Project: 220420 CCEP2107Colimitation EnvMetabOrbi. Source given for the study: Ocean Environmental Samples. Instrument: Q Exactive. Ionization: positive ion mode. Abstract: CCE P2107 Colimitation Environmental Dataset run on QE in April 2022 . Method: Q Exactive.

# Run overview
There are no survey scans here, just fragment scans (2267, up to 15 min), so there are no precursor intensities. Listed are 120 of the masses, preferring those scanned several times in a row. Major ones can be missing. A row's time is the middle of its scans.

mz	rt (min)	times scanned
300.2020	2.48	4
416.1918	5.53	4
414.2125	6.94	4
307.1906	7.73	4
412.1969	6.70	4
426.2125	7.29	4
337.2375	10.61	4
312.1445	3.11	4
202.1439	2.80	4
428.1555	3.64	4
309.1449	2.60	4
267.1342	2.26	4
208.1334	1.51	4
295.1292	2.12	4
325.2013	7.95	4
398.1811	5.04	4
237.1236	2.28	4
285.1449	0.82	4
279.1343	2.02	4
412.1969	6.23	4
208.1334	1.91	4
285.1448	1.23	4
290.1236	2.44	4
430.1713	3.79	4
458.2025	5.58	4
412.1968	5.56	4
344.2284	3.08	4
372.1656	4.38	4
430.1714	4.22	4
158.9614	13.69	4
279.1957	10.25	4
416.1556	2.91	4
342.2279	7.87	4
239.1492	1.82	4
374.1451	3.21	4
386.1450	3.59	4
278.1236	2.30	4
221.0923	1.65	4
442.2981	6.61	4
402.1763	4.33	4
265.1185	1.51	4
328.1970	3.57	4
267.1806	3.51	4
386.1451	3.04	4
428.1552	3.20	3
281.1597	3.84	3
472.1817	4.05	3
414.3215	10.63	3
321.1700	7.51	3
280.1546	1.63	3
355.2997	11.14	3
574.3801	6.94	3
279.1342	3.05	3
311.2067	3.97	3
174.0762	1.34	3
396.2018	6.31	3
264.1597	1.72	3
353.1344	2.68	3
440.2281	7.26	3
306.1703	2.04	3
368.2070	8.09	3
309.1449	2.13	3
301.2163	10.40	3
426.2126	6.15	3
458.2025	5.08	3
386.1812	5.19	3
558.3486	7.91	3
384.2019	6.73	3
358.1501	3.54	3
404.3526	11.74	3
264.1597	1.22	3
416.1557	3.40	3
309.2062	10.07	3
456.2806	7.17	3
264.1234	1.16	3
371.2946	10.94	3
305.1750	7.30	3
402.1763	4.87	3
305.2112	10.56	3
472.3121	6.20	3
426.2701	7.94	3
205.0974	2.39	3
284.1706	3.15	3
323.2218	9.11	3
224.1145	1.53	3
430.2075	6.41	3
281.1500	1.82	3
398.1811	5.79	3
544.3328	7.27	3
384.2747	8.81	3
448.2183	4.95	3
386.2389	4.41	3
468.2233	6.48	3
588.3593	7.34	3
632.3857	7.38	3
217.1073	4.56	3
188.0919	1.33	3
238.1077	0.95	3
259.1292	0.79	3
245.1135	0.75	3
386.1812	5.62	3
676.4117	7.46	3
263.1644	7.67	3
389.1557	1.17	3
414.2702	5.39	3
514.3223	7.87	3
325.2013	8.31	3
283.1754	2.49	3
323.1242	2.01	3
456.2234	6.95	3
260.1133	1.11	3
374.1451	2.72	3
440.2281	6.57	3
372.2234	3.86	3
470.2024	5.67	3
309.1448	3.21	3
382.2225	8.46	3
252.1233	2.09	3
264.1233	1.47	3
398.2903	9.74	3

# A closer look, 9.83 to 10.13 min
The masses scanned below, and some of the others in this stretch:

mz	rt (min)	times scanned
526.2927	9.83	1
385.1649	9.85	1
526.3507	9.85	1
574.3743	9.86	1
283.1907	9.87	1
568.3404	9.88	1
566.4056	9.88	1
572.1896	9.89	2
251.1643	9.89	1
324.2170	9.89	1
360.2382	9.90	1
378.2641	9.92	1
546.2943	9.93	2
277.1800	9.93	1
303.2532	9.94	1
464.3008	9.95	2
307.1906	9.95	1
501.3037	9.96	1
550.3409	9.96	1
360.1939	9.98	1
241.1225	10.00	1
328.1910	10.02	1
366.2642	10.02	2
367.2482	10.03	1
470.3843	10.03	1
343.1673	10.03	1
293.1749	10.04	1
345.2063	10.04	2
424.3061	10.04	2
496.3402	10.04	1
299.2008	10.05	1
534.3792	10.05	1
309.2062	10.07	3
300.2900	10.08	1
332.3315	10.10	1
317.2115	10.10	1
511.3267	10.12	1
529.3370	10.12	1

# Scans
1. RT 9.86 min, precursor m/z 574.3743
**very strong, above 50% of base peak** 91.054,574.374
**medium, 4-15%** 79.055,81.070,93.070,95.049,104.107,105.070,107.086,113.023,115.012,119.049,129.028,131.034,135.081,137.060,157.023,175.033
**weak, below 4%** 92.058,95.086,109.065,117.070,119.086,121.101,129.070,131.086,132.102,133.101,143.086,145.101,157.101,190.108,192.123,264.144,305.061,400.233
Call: Low-mass fragments fit 137.060 C8H9O2+, 135.081 C9H11O+, 93.070 C7H9+, 91.054 C7H7+, 79.055 C6H7+. No formula scored well. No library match.

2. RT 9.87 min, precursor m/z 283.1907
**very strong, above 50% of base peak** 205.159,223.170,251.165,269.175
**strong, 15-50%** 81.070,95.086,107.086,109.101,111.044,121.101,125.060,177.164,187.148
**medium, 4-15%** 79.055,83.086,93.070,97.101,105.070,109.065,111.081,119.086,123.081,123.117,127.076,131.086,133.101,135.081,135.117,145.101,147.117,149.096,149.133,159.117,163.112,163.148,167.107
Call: Composition C16H27O4+; not identified further.

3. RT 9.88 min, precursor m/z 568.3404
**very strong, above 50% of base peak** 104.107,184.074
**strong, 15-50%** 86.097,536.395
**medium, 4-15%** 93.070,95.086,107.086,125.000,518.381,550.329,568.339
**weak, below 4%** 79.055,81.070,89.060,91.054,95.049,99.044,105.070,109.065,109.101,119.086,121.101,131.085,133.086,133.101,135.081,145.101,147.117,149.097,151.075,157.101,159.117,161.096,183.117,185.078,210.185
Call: Fragments are those of a lysophosphatidylcholine. Mass fits LPC 22:6, C30H50NO7P, as [M+H]+.

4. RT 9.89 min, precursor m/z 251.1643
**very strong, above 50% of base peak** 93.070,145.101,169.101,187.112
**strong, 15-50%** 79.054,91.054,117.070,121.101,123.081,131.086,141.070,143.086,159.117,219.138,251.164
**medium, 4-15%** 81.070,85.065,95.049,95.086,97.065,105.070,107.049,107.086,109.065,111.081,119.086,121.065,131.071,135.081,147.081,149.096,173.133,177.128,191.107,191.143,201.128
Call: Composition C15H23O3+; not identified further.

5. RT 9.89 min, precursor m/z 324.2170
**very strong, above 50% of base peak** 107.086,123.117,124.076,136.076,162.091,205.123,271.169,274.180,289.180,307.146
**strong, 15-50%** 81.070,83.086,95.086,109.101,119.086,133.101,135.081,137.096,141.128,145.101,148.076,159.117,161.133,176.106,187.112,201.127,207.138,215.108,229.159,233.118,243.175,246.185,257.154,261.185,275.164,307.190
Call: Composition C18H30NO4+; not identified further.

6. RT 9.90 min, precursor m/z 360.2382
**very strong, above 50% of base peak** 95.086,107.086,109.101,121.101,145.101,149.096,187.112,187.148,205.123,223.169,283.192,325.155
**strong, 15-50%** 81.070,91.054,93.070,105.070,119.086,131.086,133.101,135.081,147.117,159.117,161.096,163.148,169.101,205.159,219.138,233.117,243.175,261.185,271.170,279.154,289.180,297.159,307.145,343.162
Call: Likely formula C18H30O6 ([M+NH4]+, ion C18H34NO6+).

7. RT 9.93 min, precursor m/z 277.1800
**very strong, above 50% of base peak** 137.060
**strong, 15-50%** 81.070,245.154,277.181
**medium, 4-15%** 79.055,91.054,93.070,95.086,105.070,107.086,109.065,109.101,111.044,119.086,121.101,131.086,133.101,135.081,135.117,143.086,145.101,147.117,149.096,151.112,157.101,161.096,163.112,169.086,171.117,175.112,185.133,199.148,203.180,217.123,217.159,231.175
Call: Peaks explained: 245.154 C16H21O2+, 137.060 C8H9O2+. Composition C17H25O3+; not identified further.

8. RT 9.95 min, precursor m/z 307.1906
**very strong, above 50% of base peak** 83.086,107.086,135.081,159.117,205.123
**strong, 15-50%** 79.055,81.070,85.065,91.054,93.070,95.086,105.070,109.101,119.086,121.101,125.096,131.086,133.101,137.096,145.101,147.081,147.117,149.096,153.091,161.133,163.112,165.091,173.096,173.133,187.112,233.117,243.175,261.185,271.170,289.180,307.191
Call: Composition C18H27O4+; not identified further.

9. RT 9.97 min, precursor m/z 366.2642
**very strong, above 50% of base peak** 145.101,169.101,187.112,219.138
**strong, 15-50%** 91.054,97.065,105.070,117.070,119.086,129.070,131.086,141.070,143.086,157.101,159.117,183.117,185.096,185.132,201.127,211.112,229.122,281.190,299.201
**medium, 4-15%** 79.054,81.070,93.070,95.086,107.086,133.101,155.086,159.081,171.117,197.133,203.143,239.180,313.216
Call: Composition C21H36NO4+; not identified further.

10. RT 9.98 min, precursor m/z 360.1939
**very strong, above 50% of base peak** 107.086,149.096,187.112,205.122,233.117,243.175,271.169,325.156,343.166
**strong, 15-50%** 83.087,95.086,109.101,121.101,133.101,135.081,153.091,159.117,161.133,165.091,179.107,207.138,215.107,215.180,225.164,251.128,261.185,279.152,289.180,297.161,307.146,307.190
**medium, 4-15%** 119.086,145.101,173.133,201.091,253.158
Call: Composition C18H31ClNO4+; not identified further.

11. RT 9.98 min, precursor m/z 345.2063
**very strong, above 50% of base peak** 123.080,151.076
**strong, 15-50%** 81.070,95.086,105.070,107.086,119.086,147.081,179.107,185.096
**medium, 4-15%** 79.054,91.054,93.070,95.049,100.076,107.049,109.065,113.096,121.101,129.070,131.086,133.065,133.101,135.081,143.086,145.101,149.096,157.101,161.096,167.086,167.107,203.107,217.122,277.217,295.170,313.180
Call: Assigned ions: 151.076 C9H11O2+, 123.080 C8H11O+, 95.086 C7H11+. Composition C21H29O4+; not identified further.

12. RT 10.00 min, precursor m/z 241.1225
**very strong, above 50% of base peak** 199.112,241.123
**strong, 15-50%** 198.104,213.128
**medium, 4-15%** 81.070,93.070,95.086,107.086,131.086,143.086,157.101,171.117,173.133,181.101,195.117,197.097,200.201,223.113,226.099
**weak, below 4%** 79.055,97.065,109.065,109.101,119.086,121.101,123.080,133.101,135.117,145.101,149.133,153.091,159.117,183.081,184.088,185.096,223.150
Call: Composition C16H17O2+; not identified further.

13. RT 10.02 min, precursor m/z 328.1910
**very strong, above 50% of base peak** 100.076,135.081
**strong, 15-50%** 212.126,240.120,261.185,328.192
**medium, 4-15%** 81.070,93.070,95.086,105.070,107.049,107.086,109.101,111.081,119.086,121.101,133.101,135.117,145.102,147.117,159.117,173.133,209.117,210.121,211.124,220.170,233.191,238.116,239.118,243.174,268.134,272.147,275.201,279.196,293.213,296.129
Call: Composition C20H26NO3+; not identified further.

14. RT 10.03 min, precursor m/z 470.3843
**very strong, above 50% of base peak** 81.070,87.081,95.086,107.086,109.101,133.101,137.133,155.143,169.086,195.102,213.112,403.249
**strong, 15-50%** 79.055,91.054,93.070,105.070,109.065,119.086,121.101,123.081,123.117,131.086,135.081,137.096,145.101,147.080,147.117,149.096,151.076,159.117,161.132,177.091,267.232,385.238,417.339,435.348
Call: Losses from the precursor: H2O + NH3 to 435.348. Likely formula C27H48O5 ([M+NH4]+, ion C27H52NO5+). This scan alone may not settle the call.

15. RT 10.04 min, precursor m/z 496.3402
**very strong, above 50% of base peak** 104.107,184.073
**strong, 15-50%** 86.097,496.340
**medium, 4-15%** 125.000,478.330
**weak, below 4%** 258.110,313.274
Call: LPC 16:0, C24H50NO7P, [M+H]+; lysophosphatidylcholine by its class-specific fragments. Branching and the place of the chain on the backbone are not determined.

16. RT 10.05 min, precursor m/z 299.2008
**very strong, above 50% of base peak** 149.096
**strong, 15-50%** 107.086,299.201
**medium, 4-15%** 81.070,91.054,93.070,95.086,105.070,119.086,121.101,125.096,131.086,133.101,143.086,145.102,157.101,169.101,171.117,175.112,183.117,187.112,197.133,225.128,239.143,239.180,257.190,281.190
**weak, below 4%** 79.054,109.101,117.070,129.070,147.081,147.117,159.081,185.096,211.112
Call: Composition C20H27O2+; not identified further.

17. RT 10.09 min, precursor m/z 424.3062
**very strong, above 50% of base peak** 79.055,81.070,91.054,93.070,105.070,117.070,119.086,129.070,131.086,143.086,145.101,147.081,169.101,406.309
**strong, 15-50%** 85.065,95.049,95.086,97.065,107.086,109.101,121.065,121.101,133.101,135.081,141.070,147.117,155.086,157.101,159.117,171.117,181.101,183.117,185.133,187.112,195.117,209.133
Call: Assigned ions: 147.081 C10H11O+, 119.086 C9H11+. Likely formula C24H38O5 ([M+NH4]+, ion C24H42NO5+).

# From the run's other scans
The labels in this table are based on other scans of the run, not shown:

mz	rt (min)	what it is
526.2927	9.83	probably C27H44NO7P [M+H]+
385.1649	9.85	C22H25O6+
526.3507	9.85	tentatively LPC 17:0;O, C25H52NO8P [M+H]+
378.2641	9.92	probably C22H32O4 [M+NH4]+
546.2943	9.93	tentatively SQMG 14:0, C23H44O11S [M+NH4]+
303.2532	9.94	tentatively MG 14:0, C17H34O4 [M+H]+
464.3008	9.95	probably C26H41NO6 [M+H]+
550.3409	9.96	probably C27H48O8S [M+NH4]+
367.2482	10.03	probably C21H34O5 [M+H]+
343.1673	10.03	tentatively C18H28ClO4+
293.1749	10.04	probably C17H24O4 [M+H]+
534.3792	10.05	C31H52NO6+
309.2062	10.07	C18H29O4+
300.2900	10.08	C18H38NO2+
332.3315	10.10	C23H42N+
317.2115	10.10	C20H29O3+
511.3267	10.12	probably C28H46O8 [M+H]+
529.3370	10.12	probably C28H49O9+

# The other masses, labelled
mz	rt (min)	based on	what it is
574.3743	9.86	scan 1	unknown
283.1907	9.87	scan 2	C16H27O4+
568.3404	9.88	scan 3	LPC 22:6, C30H50NO7P [M+H]+
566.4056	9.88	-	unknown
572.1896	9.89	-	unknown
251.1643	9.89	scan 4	C15H23O3+
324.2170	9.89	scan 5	C18H30NO4+
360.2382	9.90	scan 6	probably C18H30O6 [M+NH4]+
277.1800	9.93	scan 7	C17H25O3+
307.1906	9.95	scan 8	C18H27O4+
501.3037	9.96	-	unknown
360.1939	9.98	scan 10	C18H31ClNO4+
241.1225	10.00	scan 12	C16H17O2+
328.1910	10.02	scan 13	C20H26NO3+
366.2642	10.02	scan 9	C21H36NO4+
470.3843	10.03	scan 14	probably C27H48O5 [M+NH4]+
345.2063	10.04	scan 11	C21H29O4+
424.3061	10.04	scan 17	probably C24H38O5 [M+NH4]+
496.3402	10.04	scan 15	LPC 16:0, C24H50NO7P [M+H]+
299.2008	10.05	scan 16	C20H27O2+